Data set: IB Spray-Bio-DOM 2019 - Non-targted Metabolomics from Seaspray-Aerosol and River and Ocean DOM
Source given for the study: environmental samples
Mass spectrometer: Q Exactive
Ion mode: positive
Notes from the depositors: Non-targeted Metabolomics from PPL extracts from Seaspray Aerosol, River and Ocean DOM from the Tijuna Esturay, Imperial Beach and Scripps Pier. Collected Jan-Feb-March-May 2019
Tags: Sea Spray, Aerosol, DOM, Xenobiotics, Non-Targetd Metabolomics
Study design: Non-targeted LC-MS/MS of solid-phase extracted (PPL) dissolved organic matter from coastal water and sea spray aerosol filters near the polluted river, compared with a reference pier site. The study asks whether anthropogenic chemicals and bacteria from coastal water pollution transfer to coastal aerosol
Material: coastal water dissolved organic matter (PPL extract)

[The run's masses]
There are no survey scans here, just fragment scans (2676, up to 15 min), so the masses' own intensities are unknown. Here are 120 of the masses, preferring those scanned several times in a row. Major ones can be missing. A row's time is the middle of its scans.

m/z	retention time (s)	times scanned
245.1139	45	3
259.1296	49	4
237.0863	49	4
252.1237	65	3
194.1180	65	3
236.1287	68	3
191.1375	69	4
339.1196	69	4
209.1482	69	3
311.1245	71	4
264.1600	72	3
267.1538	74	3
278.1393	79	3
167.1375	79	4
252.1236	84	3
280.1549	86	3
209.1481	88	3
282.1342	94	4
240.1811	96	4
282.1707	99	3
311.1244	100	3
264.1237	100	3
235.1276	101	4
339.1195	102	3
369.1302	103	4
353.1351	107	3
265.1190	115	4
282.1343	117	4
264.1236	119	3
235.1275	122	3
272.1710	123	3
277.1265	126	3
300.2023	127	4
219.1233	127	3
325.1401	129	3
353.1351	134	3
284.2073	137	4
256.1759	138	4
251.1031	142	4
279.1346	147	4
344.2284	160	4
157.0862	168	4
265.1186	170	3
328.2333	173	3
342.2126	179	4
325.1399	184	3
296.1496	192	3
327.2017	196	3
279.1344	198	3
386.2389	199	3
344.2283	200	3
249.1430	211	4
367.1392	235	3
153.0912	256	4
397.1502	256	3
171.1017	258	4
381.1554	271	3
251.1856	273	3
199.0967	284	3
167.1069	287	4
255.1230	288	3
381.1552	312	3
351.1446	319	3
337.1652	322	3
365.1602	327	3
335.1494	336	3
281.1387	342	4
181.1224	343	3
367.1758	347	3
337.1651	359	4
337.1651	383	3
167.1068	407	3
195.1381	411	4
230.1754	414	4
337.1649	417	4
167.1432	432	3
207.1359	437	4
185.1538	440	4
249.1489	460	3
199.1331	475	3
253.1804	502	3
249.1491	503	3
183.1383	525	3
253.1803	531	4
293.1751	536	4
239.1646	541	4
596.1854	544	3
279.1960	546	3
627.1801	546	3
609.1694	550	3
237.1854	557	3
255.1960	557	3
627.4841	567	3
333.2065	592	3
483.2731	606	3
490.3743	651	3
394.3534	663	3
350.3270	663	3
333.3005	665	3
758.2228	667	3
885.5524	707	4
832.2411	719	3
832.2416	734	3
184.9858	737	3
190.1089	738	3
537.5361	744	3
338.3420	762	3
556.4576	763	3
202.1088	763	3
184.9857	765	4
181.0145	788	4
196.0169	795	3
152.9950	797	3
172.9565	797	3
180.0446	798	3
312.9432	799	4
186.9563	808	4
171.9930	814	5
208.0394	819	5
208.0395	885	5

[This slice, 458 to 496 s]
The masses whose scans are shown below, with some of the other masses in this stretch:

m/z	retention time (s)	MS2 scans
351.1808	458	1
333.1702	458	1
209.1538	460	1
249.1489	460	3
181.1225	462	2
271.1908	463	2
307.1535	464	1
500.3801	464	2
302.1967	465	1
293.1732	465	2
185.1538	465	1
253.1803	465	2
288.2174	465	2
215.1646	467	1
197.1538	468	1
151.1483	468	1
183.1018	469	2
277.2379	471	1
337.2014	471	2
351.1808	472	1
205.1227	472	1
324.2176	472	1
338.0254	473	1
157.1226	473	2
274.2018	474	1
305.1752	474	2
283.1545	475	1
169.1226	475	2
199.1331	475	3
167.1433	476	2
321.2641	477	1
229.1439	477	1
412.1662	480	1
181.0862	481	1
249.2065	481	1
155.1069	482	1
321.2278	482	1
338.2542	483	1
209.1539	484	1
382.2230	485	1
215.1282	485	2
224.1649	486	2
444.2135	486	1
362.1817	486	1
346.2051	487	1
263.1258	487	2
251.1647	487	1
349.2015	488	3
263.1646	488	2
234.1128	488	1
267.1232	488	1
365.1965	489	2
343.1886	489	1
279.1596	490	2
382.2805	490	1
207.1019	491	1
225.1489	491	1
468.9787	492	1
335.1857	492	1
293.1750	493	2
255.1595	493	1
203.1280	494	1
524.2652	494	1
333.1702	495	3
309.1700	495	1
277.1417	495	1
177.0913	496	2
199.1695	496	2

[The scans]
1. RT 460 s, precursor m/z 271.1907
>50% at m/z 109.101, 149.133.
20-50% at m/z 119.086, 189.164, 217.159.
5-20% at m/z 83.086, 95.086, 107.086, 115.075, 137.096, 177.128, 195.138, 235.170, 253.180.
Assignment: Composition C15H27O4+; not identified further.
Peaks: 253.180 C15H25O3+ | 235.170 C15H23O2+ | 217.159 C15H21O+ | 195.138 C12H19O2+ | 189.164 C14H21+ | 177.128 C12H17O+ | 149.133 C11H17+ | 137.096 C9H13O+ | 119.086 C9H11+ | 115.075 C6H11O2+ | 109.101 C8H13+ | 107.086 C8H11+ | 95.086 C7H11+ | 83.086 C6H11+

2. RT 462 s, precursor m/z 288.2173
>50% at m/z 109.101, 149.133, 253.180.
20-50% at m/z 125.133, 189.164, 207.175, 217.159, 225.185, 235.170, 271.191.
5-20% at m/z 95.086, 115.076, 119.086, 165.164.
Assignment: Ion C15H30NO4+, likely [M+NH4]+ of C15H26O4; structure open.
Peaks: 271.191 C15H27O4+ | 253.180 C15H25O3+ | 235.170 C15H23O2+ | 225.185 C14H25O2+ | 217.159 C15H21O+ | 207.175 C14H23O+ | 189.164 C14H21+ | 165.164 C12H21+ | 149.133 C11H17+ | 125.133 C9H17+ | 119.086 C9H11+ | 115.076 C6H11O2+ | 109.101 C8H13+ | 95.086 C7H11+

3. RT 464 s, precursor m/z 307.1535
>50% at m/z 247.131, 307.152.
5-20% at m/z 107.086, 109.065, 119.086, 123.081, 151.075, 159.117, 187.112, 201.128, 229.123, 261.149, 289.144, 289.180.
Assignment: Ion C15H24NaO5+, likely [M+Na]+ of C15H24O5; structure open.
Peaks: 307.152 C15H24NaO5+ precursor | 247.131 C13H20NaO3+ | 229.123 C15H17O2+ | 201.128 C14H17O+ | 187.112 C13H15O+ | 159.117 C12H15+ | 151.075 C9H11O2+ | 119.086 C9H11+ | 109.065 C7H9O+ | 107.086 C8H11+

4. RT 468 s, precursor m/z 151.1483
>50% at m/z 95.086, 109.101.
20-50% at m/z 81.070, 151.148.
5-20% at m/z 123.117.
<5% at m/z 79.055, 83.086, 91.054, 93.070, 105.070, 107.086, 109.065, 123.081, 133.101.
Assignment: Composition C11H19+; not identified further.
Peaks: 151.148 C11H19+ precursor | 123.117 C9H15+ | 109.101 C8H13+ | 95.086 C7H11+ | 81.070 C6H9+

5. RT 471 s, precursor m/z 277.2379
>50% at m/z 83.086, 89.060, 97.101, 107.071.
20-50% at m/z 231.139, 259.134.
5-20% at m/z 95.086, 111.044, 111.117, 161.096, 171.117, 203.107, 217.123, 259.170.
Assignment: Ion C15H33O4+, likely [M+H]+ of C15H32O4; structure open.
Candidates for C15H32O4 [M+H]+, with the chance of each: 1-[2-(2-hydroxyethoxy)ethoxy]undecan-2-ol, CCCCCCCCCC(O)COCCOCCO 9% | OCCCCCCCCCCCOCCOCCO (in silico) 5% | other 86%
Peaks: 111.117 C8H15+ | 107.071 C4H11O3+ | 97.101 C7H13+ | 95.086 C7H11+ | 83.086 C6H11+

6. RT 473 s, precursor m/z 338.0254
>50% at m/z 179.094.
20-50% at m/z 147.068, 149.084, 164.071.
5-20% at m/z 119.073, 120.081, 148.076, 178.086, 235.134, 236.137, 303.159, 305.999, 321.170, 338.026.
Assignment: By mass alone: 120.081 C8H10N+. Ranked ion formulas (unconfirmed): C15H13ClNO4S+, score 0.23. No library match.

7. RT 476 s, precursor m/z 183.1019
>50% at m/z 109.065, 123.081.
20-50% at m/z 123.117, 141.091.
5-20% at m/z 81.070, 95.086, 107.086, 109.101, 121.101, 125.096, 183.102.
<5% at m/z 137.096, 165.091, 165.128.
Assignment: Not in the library, but it fragments like 2-Methyl-5-(prop-1-en-2-yl)cyclohex-3-enone (C=C(C)C1C=CC(C)C(=O)C1) offset by +31.9898 = +O2. That gives C10H14O3 ([M+H]+). The formula is firmer than the structure.
Peaks: 183.102 C10H15O3+ precursor | 165.091 C10H13O2+ | 141.091 C8H13O2+ | 109.101 C8H13+ | 109.065 C7H9O+ | 107.086 C8H11+ | 95.086 C7H11+ | 81.070 C6H9+

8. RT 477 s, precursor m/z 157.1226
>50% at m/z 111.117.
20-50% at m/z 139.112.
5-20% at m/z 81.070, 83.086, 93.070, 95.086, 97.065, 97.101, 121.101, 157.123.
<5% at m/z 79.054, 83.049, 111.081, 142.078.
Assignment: Ion C9H17O2+, likely [M+H]+ of C9H16O2; structure open.
Candidates for C9H16O2 [M+H]+, with the chance of each: 3-Methyl-4-octanolide, CCCCC1OC(=O)CC1C 18% | 4,4-dimethyl-5-propan-2-yloxolan-2-one, CC(C)C1OC(=O)CC1(C)C 6% | 4-butyl-4-methyloxolan-2-one, CCCCC1(C)COC(=O)C1 5% | other 71%
Peaks: 157.123 C9H17O2+ precursor | 139.112 C9H15O+ | 111.117 C8H15+ | 97.101 C7H13+ | 97.065 C6H9O+ | 95.086 C7H11+ | 93.070 C7H9+ | 83.086 C6H11+ | 81.070 C6H9+

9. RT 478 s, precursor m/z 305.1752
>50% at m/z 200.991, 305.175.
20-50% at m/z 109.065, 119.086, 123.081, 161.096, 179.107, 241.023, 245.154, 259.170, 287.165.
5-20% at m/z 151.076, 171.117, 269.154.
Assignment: Composition C18H25O4+; not identified further.
Candidates for C18H24O4 [M+H]+, with the chance of each: C=C1CCC(C2CC(=O)OC2=O)C(=O)CCC2C1CC2(C)C 5% | CC1=CC2C3C(C(C)=C(C)C(=O)C3(C)O)C1(C)C(=O)C2(C)O 4% | CC1=CC2(C)C(C3C(C)=CC2(C)C(=O)C3(C)O)C(C)(O)C1=O 3% | other 88%
Peaks: 305.175 C18H25O4+ precursor | 287.165 C18H23O3+ | 269.154 C18H21O2+ | 259.170 C17H23O2+ | 245.154 C16H21O2+ | 179.107 C11H15O2+ | 171.117 C13H15+ | 161.096 C11H13O+ | 151.076 C9H11O2+ | 119.086 C9H11+ | 109.065 C7H9O+

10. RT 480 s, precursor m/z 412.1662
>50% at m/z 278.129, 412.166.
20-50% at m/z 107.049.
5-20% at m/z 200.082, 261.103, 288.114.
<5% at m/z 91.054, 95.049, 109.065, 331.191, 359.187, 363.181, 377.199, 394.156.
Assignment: Neutral formula C25H21N3O3 ([M+H]+); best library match Coelenteramide, SMILES OC(Cc1ccc(O)cc1)=Nc1ncc(-c2ccc(O)cc2)nc1Cc1ccccc1.
Peaks: 412.166 C25H22N3O3+ precursor | 394.156 C25H20N3O2+ | 288.114 C18H14N3O+ | 278.129 C17H16N3O+ | 261.103 C17H13N2O+ | 200.082 C11H10N3O+ | 107.049 C7H7O+ hydroxybenzyl | 91.054 C7H7+ benzyl/tropylium

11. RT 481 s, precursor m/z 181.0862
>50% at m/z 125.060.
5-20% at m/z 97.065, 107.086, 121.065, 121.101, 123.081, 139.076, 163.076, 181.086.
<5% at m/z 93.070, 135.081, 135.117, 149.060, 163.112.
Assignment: Composition C10H13O3+; not identified further.
Peaks: 181.086 C10H13O3+ precursor | 163.076 C10H11O2+ | 149.060 C9H9O2+ | 139.076 C8H11O2+ | 125.060 C7H9O2+ | 121.065 C8H9O+ | 107.086 C8H11+ | 97.065 C6H9O+ | 93.070 C7H9+

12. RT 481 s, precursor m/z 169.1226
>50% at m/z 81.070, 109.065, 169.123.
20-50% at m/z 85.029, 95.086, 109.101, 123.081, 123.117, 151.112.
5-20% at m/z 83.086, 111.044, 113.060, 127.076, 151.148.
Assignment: Ion C10H17O2+, likely [M+H]+ of C10H16O2; structure open.
Peaks: 169.123 C10H17O2+ precursor | 151.112 C10H15O+ | 127.076 C7H11O2+ | 123.117 C9H15+ | 113.060 C6H9O2+ | 111.044 C6H7O2+ | 109.101 C8H13+ | 109.065 C7H9O+ | 95.086 C7H11+ | 85.029 C4H5O2+ | 83.086 C6H11+ | 81.070 C6H9+

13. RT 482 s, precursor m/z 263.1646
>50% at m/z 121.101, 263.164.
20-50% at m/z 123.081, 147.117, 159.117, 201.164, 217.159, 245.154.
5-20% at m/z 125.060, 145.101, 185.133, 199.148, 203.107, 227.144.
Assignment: Composition C16H23O3+; not identified further.
Peaks: 263.164 C16H23O3+ precursor | 245.154 C16H21O2+ | 227.144 C16H19O+ | 217.159 C15H21O+ | 203.107 C13H15O2+ | 201.164 C15H21+ | 199.148 C15H19+ | 185.133 C14H17+ | 159.117 C12H15+ | 147.117 C11H15+ | 145.101 C11H13+ | 125.060 C7H9O2+

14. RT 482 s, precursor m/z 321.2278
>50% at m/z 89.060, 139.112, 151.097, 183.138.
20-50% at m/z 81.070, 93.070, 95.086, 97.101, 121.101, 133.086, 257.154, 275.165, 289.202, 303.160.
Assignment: Ion C16H33O6+, likely [M+H]+ of C16H32O6; structure open.
Peaks: 289.202 C15H29O5+ | 151.097 C6H15O4+ | 139.112 C9H15O+ | 133.086 C6H13O3+ | 97.101 C7H13+ | 95.086 C7H11+ | 93.070 C7H9+ | 89.060 C4H9O2+ | 81.070 C6H9+

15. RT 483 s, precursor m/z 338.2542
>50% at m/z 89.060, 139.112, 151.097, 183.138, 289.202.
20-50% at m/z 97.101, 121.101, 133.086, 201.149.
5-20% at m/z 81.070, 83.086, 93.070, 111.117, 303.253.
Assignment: Appears at about the same time as scan 14, and the two masses fit one molecule, C16H32O6, as [M+H]+ there and [M+NH4]+ here. That would make the ion C16H36NO6+.
Peaks: 289.202 C15H29O5+ | 183.138 C11H19O2+ | 151.097 C6H15O4+ | 139.112 C9H15O+ | 133.086 C6H13O3+ | 111.117 C8H15+ | 97.101 C7H13+ | 93.070 C7H9+ | 89.060 C4H9O2+ | 83.086 C6H11+ | 81.070 C6H9+

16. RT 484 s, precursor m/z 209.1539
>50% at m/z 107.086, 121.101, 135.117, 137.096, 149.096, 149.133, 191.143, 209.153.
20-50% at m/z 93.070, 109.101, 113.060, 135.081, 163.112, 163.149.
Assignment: Composition C13H21O2+; not identified further.
Peaks: 209.153 C13H21O2+ precursor | 191.143 C13H19O+ | 163.149 C12H19+ | 163.112 C11H15O+ | 149.133 C11H17+ | 149.096 C10H13O+ | 137.096 C9H13O+ | 135.117 C10H15+ | 135.081 C9H11O+ | 113.060 C6H9O2+ | 109.101 C8H13+ | 107.086 C8H11+ | 93.070 C7H9+

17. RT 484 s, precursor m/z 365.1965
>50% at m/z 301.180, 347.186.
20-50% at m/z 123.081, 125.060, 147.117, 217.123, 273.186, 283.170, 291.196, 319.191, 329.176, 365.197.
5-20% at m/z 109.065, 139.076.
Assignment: Composition C20H29O6+; not identified further.
Peaks: 365.197 C20H29O6+ precursor | 347.186 C20H27O5+ | 329.176 C20H25O4+ | 319.191 C19H27O4+ | 301.180 C19H25O3+ | 291.196 C18H27O3+ | 283.170 C19H23O2+ | 273.186 C18H25O2+ | 217.123 C14H17O2+ | 147.117 C11H15+ | 139.076 C8H11O2+ | 125.060 C7H9O2+ | 109.065 C7H9O+

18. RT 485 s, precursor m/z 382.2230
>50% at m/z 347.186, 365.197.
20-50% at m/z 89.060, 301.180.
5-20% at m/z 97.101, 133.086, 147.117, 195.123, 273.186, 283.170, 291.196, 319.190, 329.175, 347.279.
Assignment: Ion C20H32NO6+, likely [M+NH4]+ of C20H28O6; structure open.
Peaks: 365.197 C20H29O6+ | 347.186 C20H27O5+ | 329.175 C20H25O4+ | 319.190 C19H27O4+ | 301.180 C19H25O3+ | 291.196 C18H27O3+ | 283.170 C19H23O2+ | 273.186 C18H25O2+ | 195.123 C8H19O5+ | 147.117 C11H15+ | 133.086 C6H13O3+ | 97.101 C7H13+ | 89.060 C4H9O2+

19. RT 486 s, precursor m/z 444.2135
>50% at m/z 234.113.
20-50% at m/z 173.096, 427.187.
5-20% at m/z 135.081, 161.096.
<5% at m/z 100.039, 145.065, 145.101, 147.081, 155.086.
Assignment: Composition C23H30N3O6+; not identified further.
Peaks: 427.187 C23H27N2O6+ | 234.113 C13H16NO3+ | 173.096 C12H13O+ | 161.096 C11H13O+ | 135.081 C9H11O+

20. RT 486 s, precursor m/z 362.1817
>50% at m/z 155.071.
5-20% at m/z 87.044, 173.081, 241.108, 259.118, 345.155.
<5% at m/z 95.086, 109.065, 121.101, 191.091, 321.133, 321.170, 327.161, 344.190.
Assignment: [M+NH4]+ of C16H24O8; best candidate, uncertain: CC1CC(=O)OC(C)CC(=O)OC(C)CC(=O)OC(C)CC(=O)O1.
Candidates for C16H24O8 [M+NH4]+, with the chance of each: CC1CC(=O)OC(C)CC(=O)OC(C)CC(=O)OC(C)CC(=O)O1 60% | other 40%
Peaks: 345.155 C16H25O8+ | 259.118 C12H19O6+ | 241.108 C12H17O5+ | 173.081 C8H13O4+ | 155.071 C8H11O3+ | 87.044 C4H7O2+

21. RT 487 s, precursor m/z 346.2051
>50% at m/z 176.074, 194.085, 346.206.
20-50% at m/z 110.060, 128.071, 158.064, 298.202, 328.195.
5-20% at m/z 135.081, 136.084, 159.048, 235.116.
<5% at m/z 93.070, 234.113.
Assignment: Best ion formula, uncertain: C17H32NO4S+.
Peaks: 346.206 C17H32NO4S+ precursor | 328.195 C17H30NO3S+ | 298.202 C16H28NO4+ | 235.116 C14H19OS+ | 194.085 C7H16NO3S+ | 176.074 C7H14NO2S+ | 159.048 C7H11O2S+ | 158.064 C7H12NOS+ | 135.081 C9H11O+ | 128.071 C6H10NO2+ | 110.060 C6H8NO+ | 93.070 C7H9+

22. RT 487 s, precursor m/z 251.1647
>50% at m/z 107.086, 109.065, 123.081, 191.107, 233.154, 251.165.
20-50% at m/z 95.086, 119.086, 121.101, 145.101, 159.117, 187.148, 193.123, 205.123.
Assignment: Ion C15H23O3+, likely [M+H]+ of C15H22O3; structure open.
Peaks: 251.165 C15H23O3+ precursor | 233.154 C15H21O2+ | 205.123 C13H17O2+ | 193.123 C12H17O2+ | 191.107 C12H15O2+ | 187.148 C14H19+ | 159.117 C12H15+ | 145.101 C11H13+ | 119.086 C9H11+ | 109.065 C7H9O+ | 107.086 C8H11+ | 95.086 C7H11+

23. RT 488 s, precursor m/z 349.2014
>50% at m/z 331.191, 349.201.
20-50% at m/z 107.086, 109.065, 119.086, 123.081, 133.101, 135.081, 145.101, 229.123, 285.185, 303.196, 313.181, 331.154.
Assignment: Ion C20H29O5+, likely [M+H]+ of C20H28O5; structure open.
Peaks: 349.201 C20H29O5+ precursor | 331.191 C20H27O4+ | 313.181 C20H25O3+ | 303.196 C19H27O3+ | 285.185 C19H25O2+ | 229.123 C15H17O2+ | 145.101 C11H13+ | 135.081 C9H11O+ | 133.101 C10H13+ | 119.086 C9H11+ | 109.065 C7H9O+ | 107.086 C8H11+

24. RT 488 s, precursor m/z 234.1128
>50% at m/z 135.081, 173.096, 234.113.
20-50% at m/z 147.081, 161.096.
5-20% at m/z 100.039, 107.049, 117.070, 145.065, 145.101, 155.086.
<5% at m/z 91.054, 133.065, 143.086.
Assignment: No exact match. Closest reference: Metaxalone, Cc1cc(C)cc(OCC2CNC(=O)O2)c1 ([M+H]+ 222.1125), shifted by +12.0000 (+C). Ion C13H16NO3+, neutral C13H15NO3. The scaffold is a hypothesis.
Peaks: 234.113 C13H16NO3+ precursor | 173.096 C12H13O+ | 161.096 C11H13O+ | 155.086 C12H11+ | 147.081 C10H11O+ | 145.101 C11H13+ | 145.065 C10H9O+ | 143.086 C11H11+ | 135.081 C9H11O+ | 117.070 C9H9+ | 107.049 C7H7O+ | 100.039 C4H6NO2+ | 91.054 C7H7+

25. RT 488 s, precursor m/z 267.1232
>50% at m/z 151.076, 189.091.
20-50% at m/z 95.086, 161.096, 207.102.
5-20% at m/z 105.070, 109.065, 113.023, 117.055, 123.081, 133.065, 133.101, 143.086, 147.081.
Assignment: Composition C14H19O5+; not identified further.
Peaks: 207.102 C12H15O3+ | 189.091 C12H13O2+ | 161.096 C11H13O+ | 151.076 C9H11O2+ | 147.081 C10H11O+ | 143.086 C11H11+ | 133.101 C10H13+ | 133.065 C9H9O+ | 117.055 C5H9O3+ | 113.023 C5H5O3+ | 109.065 C7H9O+ | 105.070 C8H9+ | 95.086 C7H11+

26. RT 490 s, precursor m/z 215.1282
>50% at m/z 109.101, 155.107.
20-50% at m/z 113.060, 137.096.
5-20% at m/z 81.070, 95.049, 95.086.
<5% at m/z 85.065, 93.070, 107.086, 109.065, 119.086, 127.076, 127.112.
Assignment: Ion C11H19O4+, likely [M+H]+ of C11H18O4; structure open.
Peaks: 155.107 C9H15O2+ | 137.096 C9H13O+ | 113.060 C6H9O2+ | 109.101 C8H13+ | 95.086 C7H11+ | 95.049 C6H7O+ | 81.070 C6H9+

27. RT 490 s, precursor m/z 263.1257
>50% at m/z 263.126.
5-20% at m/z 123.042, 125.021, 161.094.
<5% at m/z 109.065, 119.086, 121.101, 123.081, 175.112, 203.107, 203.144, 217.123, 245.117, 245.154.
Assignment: Ion C13H20NaO4+, likely [M+Na]+ of C13H20O4; structure open.
Peaks: 263.126 C13H20NaO4+ precursor | 203.107 C13H15O2+ | 175.112 C12H15O+ | 161.094 C9H14NaO+ | 125.021 C4H6NaO3+ | 123.042 C5H8NaO2+ | 119.086 C9H11+ | 109.065 C7H9O+

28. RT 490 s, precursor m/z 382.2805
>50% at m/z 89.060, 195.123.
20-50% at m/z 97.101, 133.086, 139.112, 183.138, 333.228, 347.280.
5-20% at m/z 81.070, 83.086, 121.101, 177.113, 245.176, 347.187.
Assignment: Ion C18H40NO7+, likely [M+NH4]+ of C18H36O7; structure open.
Peaks: 333.228 C17H33O6+ | 195.123 C8H19O5+ | 183.138 C11H19O2+ | 177.113 C8H17O4+ | 139.112 C9H15O+ | 133.086 C6H13O3+ | 97.101 C7H13+ | 89.060 C4H9O2+ | 83.086 C6H11+ | 81.070 C6H9+

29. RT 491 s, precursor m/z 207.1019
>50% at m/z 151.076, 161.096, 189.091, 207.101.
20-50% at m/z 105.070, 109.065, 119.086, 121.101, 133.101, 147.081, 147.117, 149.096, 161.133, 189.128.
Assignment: Composition C12H15O3+; not identified further.
Peaks: 207.101 C12H15O3+ precursor | 189.091 C12H13O2+ | 161.096 C11H13O+ | 151.076 C9H11O2+ | 149.096 C10H13O+ | 147.081 C10H11O+ | 133.101 C10H13+ | 119.086 C9H11+ | 109.065 C7H9O+ | 105.070 C8H9+

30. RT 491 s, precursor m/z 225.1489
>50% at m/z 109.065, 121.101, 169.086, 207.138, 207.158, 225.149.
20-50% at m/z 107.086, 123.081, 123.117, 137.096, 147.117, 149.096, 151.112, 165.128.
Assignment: Ion C13H21O3+, likely [M+H]+ of C13H20O3; structure open.
Peaks: 225.149 C13H21O3+ precursor | 207.138 C13H19O2+ | 169.086 C9H13O3+ | 165.128 C11H17O+ | 151.112 C10H15O+ | 149.096 C10H13O+ | 147.117 C11H15+ | 137.096 C9H13O+ | 123.117 C9H15+ | 109.065 C7H9O+ | 107.086 C8H11+

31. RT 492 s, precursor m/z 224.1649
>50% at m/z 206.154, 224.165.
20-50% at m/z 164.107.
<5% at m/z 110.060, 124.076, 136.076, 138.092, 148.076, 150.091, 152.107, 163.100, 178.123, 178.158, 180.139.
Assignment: Ion C13H22NO2+, likely [M+H]+ of C13H21NO2; structure open.
Peaks: 224.165 C13H22NO2+ precursor | 206.154 C13H20NO+ | 178.123 C11H16NO+ | 164.107 C10H14NO+ | 152.107 C9H14NO+ | 138.092 C8H12NO+

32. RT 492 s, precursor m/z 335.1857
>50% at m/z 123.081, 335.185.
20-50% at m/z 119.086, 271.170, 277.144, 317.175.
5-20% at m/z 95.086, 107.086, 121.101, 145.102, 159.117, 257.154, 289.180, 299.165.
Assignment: Composition C19H27O5+; not identified further.
Peaks: 335.185 C19H27O5+ precursor | 317.175 C19H25O4+ | 299.165 C19H23O3+ | 289.180 C18H25O3+ | 277.144 C16H21O4+ | 271.170 C18H23O2+ | 257.154 C17H21O2+ | 159.117 C12H15+ | 145.102 C11H13+ | 119.086 C9H11+ | 107.086 C8H11+ | 95.086 C7H11+

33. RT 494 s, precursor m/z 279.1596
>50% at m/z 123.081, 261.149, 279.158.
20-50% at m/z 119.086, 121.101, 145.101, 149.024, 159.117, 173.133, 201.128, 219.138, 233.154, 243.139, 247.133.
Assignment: Ion C16H23O4+, likely [M+H]+ of C16H22O4; structure open.
Peaks: 279.158 C16H23O4+ precursor | 261.149 C16H21O3+ | 247.133 C15H19O3+ | 243.139 C16H19O2+ | 233.154 C15H21O2+ | 219.138 C14H19O2+ | 201.128 C14H17O+ | 173.133 C13H17+ | 159.117 C12H15+ | 149.024 C8H5O3+ | 145.101 C11H13+ | 119.086 C9H11+

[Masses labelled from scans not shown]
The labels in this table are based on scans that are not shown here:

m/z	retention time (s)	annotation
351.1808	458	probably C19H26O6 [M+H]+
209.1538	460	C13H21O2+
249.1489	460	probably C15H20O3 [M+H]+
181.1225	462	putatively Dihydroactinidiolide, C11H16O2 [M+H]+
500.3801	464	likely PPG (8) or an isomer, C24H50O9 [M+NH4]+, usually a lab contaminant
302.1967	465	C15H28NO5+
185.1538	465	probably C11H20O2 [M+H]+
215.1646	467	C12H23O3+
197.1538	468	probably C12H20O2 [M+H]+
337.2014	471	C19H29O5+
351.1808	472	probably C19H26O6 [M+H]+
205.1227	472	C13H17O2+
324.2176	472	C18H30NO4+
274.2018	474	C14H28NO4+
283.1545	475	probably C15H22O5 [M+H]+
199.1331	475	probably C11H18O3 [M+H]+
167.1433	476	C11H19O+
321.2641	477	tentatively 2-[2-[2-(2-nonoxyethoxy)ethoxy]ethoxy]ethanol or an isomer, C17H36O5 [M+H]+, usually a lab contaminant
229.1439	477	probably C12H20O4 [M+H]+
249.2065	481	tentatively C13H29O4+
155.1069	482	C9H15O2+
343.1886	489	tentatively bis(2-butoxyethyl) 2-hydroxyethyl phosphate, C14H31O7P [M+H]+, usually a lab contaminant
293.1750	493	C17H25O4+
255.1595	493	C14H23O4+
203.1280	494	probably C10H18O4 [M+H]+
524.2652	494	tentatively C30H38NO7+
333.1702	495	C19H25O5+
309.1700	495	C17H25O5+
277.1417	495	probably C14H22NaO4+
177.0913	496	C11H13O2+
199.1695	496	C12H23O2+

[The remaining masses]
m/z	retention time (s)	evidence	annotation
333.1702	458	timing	probably [M+H-H2O]+ of the molecule that gives 351.1808 (C19H26O6)
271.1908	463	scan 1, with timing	probably [M+H]+ of the molecule that gives 288.2174 (C15H26O4)
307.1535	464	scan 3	probably C15H24O5 [M+Na]+
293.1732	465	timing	probably [M+Na]+ of the molecule that gives 288.2174 (C15H26O4)
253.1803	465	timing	probably [M+H-H2O]+ of the molecule that gives 288.2174 (C15H26O4)
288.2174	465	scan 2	probably C15H26O4 [M+NH4]+
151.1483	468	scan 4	C11H19+
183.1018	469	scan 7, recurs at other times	probably C10H14O3 [M+H]+ (perhaps background, or a peak's tail)
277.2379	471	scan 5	probably C15H32O4 [M+H]+
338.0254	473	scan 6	no label
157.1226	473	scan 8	probably C9H16O2 [M+H]+
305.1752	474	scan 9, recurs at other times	C18H25O4+ (perhaps background, or a peak's tail)
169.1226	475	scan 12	probably C10H16O2 [M+H]+
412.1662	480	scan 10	putatively Coelenteramide, C25H21N3O3 [M+H]+
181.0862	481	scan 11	C10H13O3+
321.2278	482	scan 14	probably C16H32O6 [M+H]+
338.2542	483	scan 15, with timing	probably [M+NH4]+ of the molecule that gives 321.2278 (C16H32O6)
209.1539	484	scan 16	C13H21O2+
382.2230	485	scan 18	probably C20H28O6 [M+NH4]+
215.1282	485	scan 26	probably C11H18O4 [M+H]+
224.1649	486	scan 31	probably C13H21NO2 [M+H]+
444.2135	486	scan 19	C23H30N3O6+
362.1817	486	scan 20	tentatively CC1CC(=O)OC(C)CC(=O)OC(C)CC(=O)OC(C)CC(=O)O1, C16H24O8 [M+NH4]+
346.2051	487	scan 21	tentatively C17H32NO4S+
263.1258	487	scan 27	probably C13H20O4 [M+Na]+
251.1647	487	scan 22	probably C15H22O3 [M+H]+
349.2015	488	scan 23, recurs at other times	probably C20H28O5 [M+H]+ (perhaps background, or a peak's tail)
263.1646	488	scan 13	C16H23O3+
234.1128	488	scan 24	probably C13H15NO3 [M+H]+
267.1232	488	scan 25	C14H19O5+
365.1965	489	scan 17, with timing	probably [M+H]+ of the molecule that gives 382.2230 (C20H28O6)
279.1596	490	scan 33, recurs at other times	probably C16H22O4 [M+H]+ (perhaps background, or a peak's tail)
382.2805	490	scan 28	probably C18H36O7 [M+NH4]+
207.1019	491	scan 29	C12H15O3+
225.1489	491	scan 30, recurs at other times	probably C13H20O3 [M+H]+ (perhaps background, or a peak's tail)
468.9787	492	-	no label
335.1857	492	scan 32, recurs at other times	C19H27O5+ (perhaps background, or a peak's tail)

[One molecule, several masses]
- At 458 s, 2 masses probably come from one molecule, C19H26O6: 351.1808 [M+H]+ and 333.1702 [M+H-H2O]+.
- At 465 s, 4 masses probably come from one molecule, C15H26O4: 288.2174 [M+NH4]+, 271.1908 [M+H]+, 293.1732 [M+Na]+ and 253.1803 [M+H-H2O]+.
- At 482 s, 2 masses probably come from one molecule, C16H32O6: 321.2278 [M+H]+ and 338.2542 [M+NH4]+.
- At 485 s, 2 masses probably come from one molecule, C20H28O6: 382.2230 [M+NH4]+ and 365.1965 [M+H]+.